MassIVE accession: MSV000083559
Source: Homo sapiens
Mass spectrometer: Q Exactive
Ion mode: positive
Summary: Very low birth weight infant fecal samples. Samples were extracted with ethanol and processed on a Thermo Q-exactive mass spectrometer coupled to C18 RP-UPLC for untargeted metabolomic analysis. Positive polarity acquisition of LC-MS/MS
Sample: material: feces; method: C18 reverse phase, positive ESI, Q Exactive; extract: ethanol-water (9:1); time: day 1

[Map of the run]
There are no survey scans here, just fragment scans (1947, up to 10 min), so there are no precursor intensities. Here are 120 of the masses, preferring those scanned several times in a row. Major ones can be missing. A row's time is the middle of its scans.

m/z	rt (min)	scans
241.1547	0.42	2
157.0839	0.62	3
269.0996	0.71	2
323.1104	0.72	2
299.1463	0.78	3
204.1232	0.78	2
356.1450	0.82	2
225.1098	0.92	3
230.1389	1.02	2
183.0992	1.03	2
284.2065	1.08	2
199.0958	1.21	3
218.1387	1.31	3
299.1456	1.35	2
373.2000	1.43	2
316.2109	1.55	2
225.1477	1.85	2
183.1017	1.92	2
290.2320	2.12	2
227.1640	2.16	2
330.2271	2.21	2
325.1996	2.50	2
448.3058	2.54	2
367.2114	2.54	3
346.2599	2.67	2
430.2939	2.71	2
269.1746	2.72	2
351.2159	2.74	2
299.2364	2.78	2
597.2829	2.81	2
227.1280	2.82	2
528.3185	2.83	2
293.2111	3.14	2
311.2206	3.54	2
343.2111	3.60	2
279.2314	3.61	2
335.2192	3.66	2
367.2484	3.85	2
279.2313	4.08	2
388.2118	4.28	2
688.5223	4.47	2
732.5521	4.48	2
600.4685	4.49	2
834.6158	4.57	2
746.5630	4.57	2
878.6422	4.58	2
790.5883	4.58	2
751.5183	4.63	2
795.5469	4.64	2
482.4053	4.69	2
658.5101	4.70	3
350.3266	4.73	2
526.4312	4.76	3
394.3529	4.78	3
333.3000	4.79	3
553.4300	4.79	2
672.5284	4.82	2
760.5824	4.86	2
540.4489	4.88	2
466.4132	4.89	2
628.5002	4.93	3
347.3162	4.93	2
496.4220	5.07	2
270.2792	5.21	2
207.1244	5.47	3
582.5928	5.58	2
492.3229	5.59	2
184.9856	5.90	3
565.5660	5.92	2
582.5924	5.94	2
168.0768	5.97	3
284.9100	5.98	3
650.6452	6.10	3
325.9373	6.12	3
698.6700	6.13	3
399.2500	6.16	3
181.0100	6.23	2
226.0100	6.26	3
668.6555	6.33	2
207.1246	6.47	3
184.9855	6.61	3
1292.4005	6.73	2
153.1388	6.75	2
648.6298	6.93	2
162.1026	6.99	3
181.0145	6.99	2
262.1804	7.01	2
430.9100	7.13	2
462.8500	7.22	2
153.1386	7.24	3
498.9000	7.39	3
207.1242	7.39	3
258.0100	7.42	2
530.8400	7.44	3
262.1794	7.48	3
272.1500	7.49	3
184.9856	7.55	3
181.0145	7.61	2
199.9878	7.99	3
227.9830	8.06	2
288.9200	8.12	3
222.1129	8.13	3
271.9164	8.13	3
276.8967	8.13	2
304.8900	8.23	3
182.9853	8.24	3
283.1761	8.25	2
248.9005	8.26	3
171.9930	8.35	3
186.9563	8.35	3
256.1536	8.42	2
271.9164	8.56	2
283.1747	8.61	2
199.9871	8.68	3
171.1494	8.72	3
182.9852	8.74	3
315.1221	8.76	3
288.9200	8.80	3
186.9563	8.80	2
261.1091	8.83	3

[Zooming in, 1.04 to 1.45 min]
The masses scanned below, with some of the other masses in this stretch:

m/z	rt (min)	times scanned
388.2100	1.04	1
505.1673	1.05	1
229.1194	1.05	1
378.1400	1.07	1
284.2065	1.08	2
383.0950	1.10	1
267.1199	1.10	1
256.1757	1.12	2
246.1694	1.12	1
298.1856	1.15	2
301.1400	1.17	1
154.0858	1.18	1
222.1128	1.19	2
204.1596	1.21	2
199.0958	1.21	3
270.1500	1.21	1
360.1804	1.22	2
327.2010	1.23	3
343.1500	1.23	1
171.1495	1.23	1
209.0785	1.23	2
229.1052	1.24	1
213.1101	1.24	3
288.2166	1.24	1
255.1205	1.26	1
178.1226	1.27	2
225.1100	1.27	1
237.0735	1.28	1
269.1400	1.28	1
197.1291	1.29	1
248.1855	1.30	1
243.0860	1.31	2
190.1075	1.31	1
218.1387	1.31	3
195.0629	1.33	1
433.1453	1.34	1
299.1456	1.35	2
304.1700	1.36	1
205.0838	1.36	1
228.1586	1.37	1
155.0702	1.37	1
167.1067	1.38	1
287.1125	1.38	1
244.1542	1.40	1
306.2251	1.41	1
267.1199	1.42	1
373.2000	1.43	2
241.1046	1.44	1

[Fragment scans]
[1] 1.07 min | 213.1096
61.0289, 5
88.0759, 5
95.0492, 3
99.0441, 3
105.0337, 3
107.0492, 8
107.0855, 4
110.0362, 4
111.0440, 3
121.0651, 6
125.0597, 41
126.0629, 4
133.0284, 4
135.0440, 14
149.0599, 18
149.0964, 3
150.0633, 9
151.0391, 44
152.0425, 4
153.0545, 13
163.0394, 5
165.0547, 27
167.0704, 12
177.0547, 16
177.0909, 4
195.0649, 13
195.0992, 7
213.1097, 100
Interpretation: Tentative composition C9H18NaO4+. This spectrum alone may not be enough to confirm it. Some main peaks are unassigned, so the spectrum may be mixed.

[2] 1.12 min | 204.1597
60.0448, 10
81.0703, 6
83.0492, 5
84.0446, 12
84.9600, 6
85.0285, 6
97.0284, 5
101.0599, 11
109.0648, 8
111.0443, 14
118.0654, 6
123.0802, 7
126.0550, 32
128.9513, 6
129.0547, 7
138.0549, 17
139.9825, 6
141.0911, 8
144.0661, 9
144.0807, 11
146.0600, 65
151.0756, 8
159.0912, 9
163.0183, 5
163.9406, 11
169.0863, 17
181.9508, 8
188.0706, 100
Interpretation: Tentative composition C10H22NO3+. This scan alone may not settle the call. Some main peaks are unassigned, so the spectrum may be mixed.

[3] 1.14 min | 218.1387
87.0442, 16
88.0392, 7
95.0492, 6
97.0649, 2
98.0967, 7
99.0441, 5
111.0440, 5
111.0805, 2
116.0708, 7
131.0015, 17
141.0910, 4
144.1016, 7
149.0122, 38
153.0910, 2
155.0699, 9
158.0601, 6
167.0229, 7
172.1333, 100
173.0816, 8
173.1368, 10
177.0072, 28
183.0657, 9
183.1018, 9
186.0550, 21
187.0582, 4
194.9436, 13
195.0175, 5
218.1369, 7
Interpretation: Composition C10H20NO4+; not identified further.

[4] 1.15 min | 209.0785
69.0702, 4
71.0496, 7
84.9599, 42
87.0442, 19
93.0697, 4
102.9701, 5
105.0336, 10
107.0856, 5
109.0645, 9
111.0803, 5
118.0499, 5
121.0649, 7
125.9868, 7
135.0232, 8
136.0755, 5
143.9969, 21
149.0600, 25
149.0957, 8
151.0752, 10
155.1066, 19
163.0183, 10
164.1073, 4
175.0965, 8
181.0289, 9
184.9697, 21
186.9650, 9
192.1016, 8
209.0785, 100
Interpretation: Composition C9H14NaO4+; not identified further. This ion alone may not settle the call.

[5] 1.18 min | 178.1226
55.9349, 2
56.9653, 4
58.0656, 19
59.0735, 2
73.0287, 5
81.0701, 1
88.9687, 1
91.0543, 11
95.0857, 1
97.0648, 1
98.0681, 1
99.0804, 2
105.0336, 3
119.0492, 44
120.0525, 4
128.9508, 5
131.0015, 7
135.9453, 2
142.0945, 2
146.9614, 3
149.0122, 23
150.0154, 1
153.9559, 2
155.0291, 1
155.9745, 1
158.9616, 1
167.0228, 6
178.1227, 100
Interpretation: Likely formula C11H16NO ([M]+, ion C11H16NO+). Confidence 0.81.
Peak formulas, by exact mass:
- m/z 178.1227 C11H16NO+ precursor
- m/z 119.0492 C8H7O+ loss of C3H9N
- m/z 105.0336 C7H5O+ loss of C4H11N
- m/z 99.0804 C6H11O+ loss of C5H5N
- m/z 91.0543 C7H7+ loss of C4H9NO
- m/z 58.0656 C3H8N+
Possible structures for C11H16NO [M]+ (probability):
- trimethyl(phenacyl)azanium, C[N+](C)(C)CC(=O)c1ccccc1 50%
- other 50%

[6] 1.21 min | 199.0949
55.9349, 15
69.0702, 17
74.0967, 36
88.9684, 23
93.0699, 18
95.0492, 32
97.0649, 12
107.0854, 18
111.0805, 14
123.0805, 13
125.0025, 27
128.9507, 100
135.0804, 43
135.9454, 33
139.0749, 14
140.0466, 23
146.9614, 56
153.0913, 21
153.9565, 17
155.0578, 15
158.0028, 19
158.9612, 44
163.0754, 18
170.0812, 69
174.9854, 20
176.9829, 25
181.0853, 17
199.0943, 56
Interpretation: Mass differences fit H2O to 181.0853, C2H4O2 to 139.0749. Low-mass fragments fit 111.0805 C7H11O+, 107.0854 C8H11+, 97.0649 C6H9O+, 95.0492 C6H7O+, 93.0699 C7H9+, 69.0702 C5H9+.

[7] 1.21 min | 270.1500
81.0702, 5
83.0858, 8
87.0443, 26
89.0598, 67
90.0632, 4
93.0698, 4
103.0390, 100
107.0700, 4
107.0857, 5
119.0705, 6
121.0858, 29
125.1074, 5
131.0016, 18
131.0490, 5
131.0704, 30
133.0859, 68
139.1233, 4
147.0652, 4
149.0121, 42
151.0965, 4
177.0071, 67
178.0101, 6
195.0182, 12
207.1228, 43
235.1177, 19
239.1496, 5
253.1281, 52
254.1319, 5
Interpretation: Tentative composition C17H20NO2+. This spectrum alone may not be enough to confirm it. Some main peaks are unassigned, so the spectrum may be mixed.

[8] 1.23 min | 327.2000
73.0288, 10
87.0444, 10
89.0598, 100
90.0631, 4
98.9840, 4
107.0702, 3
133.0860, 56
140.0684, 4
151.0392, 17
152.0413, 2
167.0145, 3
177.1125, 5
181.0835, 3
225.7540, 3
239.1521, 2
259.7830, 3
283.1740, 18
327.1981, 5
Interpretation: Tentatively heptaethylene glycol, OCCOCCOCCOCCOCCOCCOCCO (C14H30O8, [M+H]+). Confidence 0.58. Class: Organooxygen compounds.
Peak formulas, by exact mass:
- m/z 327.1981 C14H31O8+ precursor
- m/z 283.1740 C12H27O7+ loss of C2H4O
- m/z 177.1125 C8H17O4+
- m/z 151.0392 C8H7O3+
- m/z 133.0860 C6H13O3+
- m/z 89.0598 C4H9O2+
- m/z 87.0444 C4H7O2+
- m/z 73.0288 C3H5O2+
Possible structures for C14H30O8 [M+H]+ (probability):
- heptaethylene glycol, OCCOCCOCCOCCOCCOCCOCCO 58%
- other 42%

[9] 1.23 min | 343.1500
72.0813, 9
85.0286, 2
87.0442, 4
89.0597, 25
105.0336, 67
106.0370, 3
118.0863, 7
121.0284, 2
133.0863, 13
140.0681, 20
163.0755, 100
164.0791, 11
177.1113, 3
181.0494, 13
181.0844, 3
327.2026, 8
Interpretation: Tentative composition C15H23N2O7+. This ion alone may not settle the call. Confidence 0.60.
Peak formulas, by exact mass:
- m/z 181.0494 C9H9O4+
- m/z 163.0755 C10H11O2+
- m/z 133.0863 C6H13O3+
- m/z 118.0863 C5H12NO2+
- m/z 105.0336 C7H5O+
- m/z 89.0597 C4H9O2+
- m/z 72.0813 C4H10N+

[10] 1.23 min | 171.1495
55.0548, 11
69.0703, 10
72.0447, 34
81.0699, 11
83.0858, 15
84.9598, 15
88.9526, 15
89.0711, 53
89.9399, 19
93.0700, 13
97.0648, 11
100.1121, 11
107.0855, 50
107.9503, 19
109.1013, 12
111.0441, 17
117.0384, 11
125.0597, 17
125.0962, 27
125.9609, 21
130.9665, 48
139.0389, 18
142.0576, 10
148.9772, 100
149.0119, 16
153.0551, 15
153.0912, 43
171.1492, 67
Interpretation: Tentative composition C9H19N2O+. Some main peaks are unassigned, so the spectrum may be mixed.

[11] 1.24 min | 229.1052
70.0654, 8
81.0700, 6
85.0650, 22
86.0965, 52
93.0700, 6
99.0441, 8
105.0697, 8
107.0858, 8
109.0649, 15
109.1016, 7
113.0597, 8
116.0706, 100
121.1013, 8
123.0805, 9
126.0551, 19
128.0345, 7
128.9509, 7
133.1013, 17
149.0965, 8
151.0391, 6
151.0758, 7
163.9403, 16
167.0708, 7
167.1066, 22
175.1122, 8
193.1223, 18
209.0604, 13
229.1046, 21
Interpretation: Low-mass fragments fit 121.1013 C9H13+, 109.0649 C7H9O+, 105.0697 C8H9+, 99.0441 C5H7O2+, 93.0700 C7H9+, 86.0965 C5H12N+, 85.0650 C5H9O+, 81.0700 C6H9+, 70.0654 C4H8N+.

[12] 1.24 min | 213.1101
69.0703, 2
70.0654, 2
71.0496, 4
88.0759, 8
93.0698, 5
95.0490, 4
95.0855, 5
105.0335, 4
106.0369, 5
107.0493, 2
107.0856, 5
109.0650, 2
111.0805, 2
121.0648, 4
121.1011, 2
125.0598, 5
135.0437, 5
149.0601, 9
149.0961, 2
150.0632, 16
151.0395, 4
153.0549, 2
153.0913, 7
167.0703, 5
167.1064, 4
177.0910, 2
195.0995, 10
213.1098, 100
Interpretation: Mass differences fit H2O to 195.0995. Low-mass fragments fit 153.0549 C8H9O3+, 121.1011 C9H13+, 95.0855 C7H11+, 93.0698 C7H9+, 88.0759 C4H10NO+, 71.0496 C4H7O+, 70.0654 C4H8N+, 69.0703 C5H9+.

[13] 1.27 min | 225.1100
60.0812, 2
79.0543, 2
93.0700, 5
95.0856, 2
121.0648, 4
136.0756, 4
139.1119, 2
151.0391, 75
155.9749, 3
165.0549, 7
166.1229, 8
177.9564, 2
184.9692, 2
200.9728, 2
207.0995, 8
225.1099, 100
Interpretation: Tentative composition C10H18NaO4+. This scan alone may not settle the call.

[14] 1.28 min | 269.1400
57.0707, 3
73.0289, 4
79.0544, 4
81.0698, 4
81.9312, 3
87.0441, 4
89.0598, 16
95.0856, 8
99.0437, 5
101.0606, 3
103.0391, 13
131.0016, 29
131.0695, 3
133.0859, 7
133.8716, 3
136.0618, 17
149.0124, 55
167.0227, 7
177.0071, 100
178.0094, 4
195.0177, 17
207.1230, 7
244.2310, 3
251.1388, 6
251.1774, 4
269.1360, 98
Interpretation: Low-mass fragments fit 103.0391 C4H7O3+, 95.0856 C7H11+, 89.0598 C4H9O2+.

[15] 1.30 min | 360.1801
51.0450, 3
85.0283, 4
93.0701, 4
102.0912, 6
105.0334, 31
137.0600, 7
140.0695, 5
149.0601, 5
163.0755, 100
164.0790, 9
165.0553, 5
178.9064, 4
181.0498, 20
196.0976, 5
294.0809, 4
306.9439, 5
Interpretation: Tentatively Di(propylene glycol) dibenzoate, CC(COCC(C)OC(=O)c1ccccc1)OC(=O)c1ccccc1 (C20H22O5, [M+NH4]+). Confidence 0.60.
Peak formulas, by exact mass:
- m/z 196.0976 C10H14NO3+
- m/z 181.0498 C9H9O4+
- m/z 165.0553 C9H9O3+
- m/z 163.0755 C10H11O2+
- m/z 149.0601 C9H9O2+
- m/z 137.0600 C8H9O2+
- m/z 105.0334 C7H5O+
Possible structures for C20H22O5 [M+NH4]+ (probability):
- Di(propylene glycol) dibenzoate, CC(COCC(C)OC(=O)c1ccccc1)OC(=O)c1ccccc1 60%
- 2-(2-benzoyloxypropoxy)propyl benzoate, CC(COC(=O)c1ccccc1)OCC(C)OC(=O)c1ccccc1 14%
- 2-(1-benzoyloxypropan-2-yloxy)propyl benzoate, CC(COC(=O)c1ccccc1)OC(C)COC(=O)c1ccccc1 6%
- 3-(3-benzoyloxypropoxy)propyl benzoate, O=C(OCCCOCCCOC(=O)c1ccccc1)c1ccccc1 4%
- other 16%

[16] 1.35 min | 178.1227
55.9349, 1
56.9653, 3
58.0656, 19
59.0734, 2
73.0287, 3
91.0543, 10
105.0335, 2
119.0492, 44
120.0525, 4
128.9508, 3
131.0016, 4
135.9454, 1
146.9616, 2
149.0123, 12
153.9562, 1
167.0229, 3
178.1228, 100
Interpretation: Likely formula C11H16NO ([M]+, ion C11H16NO+). Confidence 0.82.
Peak formulas, by exact mass:
- m/z 178.1228 C11H16NO+ precursor
- m/z 119.0492 C8H7O+ loss of C3H9N
- m/z 91.0543 C7H7+ loss of C4H9NO
- m/z 58.0656 C3H8N+
Possible structures for C11H16NO [M]+ (probability):
- trimethyl(phenacyl)azanium, C[N+](C)(C)CC(=O)c1ccccc1 51%
- other 49%

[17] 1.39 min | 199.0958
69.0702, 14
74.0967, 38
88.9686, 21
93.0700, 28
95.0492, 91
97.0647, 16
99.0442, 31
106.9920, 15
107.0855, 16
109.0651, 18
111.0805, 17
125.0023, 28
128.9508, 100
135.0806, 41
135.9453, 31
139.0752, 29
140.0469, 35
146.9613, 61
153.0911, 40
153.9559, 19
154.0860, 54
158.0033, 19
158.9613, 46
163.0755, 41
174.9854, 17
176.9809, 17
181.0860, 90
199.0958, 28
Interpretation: Likely formula C10H14O4 ([M+H]+, ion C10H15O4+). This scan alone may not settle the call. Confidence 0.87.
Peak formulas, by exact mass:
- m/z 199.0958 C10H15O4+ precursor
- m/z 181.0860 C10H13O3+ loss of H2O
- m/z 163.0755 C10H11O2+ loss of 2 H2O
- m/z 153.0911 C9H13O2+ loss of CH2O2
- m/z 140.0469 C7H8O3+•
- m/z 139.0752 C8H11O2+ loss of C2H4O2
- m/z 135.0806 C9H11O+ loss of CH2O2 + H2O
- m/z 111.0805 C7H11O+ loss of C3H4O3
- m/z 109.0651 C7H9O+ loss of C3H6O3
- m/z 107.0855 C8H11+ loss of C2H4O4
- m/z 99.0442 C5H7O2+
- m/z 97.0647 C6H9O+
- m/z 95.0492 C6H7O+
- m/z 93.0700 C7H9+
- m/z 69.0702 C5H9+
Possible structures for C10H14O4 [M+H]+ (probability):
- 1-(2-methyl-5-oxooxolan-2-yl)pentane-1,4-dione, CC(=O)CCC(=O)C1(C)CCC(=O)O1 32%
- 2-(3-carboxy-2-hydroxypropyl)-3-methyl-2-cyclopentenone, CC1=C(CC(O)CC(=O)O)C(=O)CC1 5%
- Stagonolide d, CC1OC(=O)CCC(O)C=CC2OC12 4%
- other 59%

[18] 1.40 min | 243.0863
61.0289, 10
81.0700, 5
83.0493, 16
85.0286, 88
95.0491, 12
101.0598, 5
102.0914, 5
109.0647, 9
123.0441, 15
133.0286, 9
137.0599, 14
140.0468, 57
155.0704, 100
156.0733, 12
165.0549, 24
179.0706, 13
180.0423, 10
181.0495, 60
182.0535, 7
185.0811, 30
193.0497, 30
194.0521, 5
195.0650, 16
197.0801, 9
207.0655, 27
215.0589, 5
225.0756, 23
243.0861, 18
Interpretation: Tentatively 2,3-dihydroxy-1-(4-hydroxy-3,5-dimethoxyphenyl)propan-1-one, COc1cc(C(=O)C(O)CO)cc(OC)c1O (C11H14O6, [M+H]+). Confidence 0.57.
Peak formulas, by exact mass:
- m/z 243.0861 C11H15O6+ precursor
- m/z 225.0756 C11H13O5+ loss of H2O
- m/z 207.0655 C11H11O4+ loss of 2 H2O
- m/z 197.0801 C10H13O4+ loss of CH2O2
- m/z 195.0650 C10H11O4+ loss of CH4O2
- m/z 193.0497 C10H9O4+
- m/z 185.0811 C9H13O4+ loss of C2H2O2
- m/z 181.0495 C9H9O4+ loss of C2H6O2
- m/z 180.0423 C9H8O4+•
- m/z 179.0706 C10H11O3+ loss of CH2O2 + H2O
- m/z 165.0549 C9H9O3+ loss of C2H6O3
- m/z 155.0704 C8H11O3+ loss of C3H4O3
- m/z 140.0468 C7H8O3+•
- m/z 137.0599 C8H9O2+
- m/z 133.0286 C8H5O2+
- m/z 123.0441 C7H7O2+
- m/z 109.0647 C7H9O+
- m/z 101.0598 C5H9O2+
- m/z 95.0491 C6H7O+
- m/z 85.0286 C4H5O2+
- m/z 83.0493 C5H7O+
- m/z 81.0700 C6H9+
- m/z 61.0289 C2H5O2+
Possible structures for C11H14O6 [M+H]+ (probability):
- 2,3-dihydroxy-1-(4-hydroxy-3,5-dimethoxyphenyl)propan-1-one, COc1cc(C(=O)C(O)CO)cc(OC)c1O 57%
- methyl 2-hydroxy-2-(4-hydroxy-3,5-dimethoxyphenyl)acetate, COC(=O)C(O)c1cc(OC)c(O)c(OC)c1 3%
- other 40%

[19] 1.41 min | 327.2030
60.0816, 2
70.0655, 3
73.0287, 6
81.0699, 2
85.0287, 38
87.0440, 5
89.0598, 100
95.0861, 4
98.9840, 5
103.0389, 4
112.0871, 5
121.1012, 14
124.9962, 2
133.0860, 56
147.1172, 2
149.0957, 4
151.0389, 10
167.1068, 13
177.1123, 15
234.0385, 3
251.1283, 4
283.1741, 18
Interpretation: Tentatively heptaethylene glycol, OCCOCCOCCOCCOCCOCCOCCO (C14H30O8, [M+H]+). Confidence 0.56. Class: Organooxygen compounds.
Peak formulas, by exact mass:
- m/z 283.1741 C12H27O7+ loss of C2H4O
- m/z 177.1123 C8H17O4+
- m/z 167.1068 C10H15O2+
- m/z 151.0389 C8H7O3+
- m/z 133.0860 C6H13O3+
- m/z 121.1012 C9H13+
- m/z 103.0389 C4H7O3+
- m/z 89.0598 C4H9O2+
- m/z 87.0440 C4H7O2+
- m/z 85.0287 C4H5O2+
- m/z 73.0287 C3H5O2+
Possible structures for C14H30O8 [M+H]+ (probability):
- heptaethylene glycol, OCCOCCOCCOCCOCCOCCOCCO 56%
- other 44%

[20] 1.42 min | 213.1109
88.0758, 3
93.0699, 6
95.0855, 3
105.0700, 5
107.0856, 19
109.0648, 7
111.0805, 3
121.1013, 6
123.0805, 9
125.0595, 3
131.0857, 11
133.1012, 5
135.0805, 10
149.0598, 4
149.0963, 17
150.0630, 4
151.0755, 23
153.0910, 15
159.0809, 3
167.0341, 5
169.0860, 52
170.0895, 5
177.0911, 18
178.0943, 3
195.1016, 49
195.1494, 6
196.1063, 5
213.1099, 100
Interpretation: Mass differences fit H2O to 195.1016, C2H4O2 to 153.0910. Low-mass fragments fit 149.0963 C10H13O+, 133.1012 C10H13+, 123.0805 C8H11O+, 121.1013 C9H13+, 111.0805 C7H11O+, 107.0856 C8H11+, 105.0700 C8H9+, 95.0855 C7H11+, 93.0699 C7H9+, 88.0758 C4H10NO+. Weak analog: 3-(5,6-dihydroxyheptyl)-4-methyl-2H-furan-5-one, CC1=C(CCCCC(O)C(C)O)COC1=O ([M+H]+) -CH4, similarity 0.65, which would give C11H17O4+.

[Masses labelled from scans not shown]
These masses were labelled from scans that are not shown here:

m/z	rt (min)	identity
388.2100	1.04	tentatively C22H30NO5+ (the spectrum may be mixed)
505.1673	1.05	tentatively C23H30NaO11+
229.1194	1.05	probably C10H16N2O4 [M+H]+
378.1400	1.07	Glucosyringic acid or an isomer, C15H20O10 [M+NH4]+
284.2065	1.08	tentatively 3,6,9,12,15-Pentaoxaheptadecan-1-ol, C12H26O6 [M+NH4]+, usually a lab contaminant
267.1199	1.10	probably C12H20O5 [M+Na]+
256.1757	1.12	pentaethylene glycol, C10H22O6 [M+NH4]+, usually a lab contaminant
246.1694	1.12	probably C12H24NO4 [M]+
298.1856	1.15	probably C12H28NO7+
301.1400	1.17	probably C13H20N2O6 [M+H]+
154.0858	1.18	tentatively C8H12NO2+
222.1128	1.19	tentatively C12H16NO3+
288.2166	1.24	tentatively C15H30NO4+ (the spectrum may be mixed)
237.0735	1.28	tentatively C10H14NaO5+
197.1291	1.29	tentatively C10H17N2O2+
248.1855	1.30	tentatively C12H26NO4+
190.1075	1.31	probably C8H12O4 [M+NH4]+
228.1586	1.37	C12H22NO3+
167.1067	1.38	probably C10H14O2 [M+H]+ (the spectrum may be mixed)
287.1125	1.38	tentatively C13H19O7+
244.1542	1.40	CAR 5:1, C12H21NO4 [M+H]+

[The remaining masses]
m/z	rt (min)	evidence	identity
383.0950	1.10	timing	probably [M+Na]+ of the molecule that gives 378.1400 (Glucosyringic acid or an isomer)
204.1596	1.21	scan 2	tentatively C10H22NO3+ (the spectrum may be mixed)
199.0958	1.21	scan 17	probably C10H14O4 [M+H]+
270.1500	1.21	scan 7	tentatively C17H20NO2+ (the spectrum may be mixed)
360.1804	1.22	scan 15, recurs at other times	tentatively Di(propylene glycol) dibenzoate, C20H22O5 [M+NH4]+, usually a lab contaminant (perhaps background, or a peak's tail)
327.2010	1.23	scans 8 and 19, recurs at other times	tentatively heptaethylene glycol, C14H30O8 [M+H]+, usually a lab contaminant (perhaps background, or a peak's tail)
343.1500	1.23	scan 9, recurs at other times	tentatively C15H23N2O7+ (perhaps background, or a peak's tail)
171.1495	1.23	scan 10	tentatively C9H19N2O+ (the spectrum may be mixed)
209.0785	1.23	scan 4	probably C9H14NaO4+
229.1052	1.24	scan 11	not assigned
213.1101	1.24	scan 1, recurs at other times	tentatively C9H18NaO4+ (the spectrum may be mixed) (perhaps background, or a peak's tail)
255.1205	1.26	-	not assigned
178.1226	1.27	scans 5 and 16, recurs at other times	probably C11H16NO [M]+ (perhaps background, or a peak's tail)
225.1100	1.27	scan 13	tentatively C10H18NaO4+
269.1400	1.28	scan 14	not assigned
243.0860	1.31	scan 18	tentatively 2,3-dihydroxy-1-(4-hydroxy-3,5-dimethoxyphenyl)propan-1-one, C11H14O6 [M+H]+
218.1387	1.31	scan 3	probably C10H20NO4+
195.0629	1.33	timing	probably [M+Na]+ of the molecule that gives 190.1075 (C8H12O4)
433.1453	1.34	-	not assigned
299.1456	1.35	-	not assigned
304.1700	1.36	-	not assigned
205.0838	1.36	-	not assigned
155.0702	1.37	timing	probably [M+H-H2O]+ of the molecule that gives 190.1075 (C8H12O4)
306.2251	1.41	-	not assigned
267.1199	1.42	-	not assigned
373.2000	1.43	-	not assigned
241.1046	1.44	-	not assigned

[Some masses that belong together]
- At 1.07 min, 2 masses probably come from one molecule, Glucosyringic acid or an isomer (C15H20O10): 378.1400 [M+NH4]+ and 383.0950 [M+Na]+.
- At 1.31 min, 3 masses probably come from one molecule, C8H12O4: 190.1075 [M+NH4]+, 195.0629 [M+Na]+ and 155.0702 [M+H-H2O]+.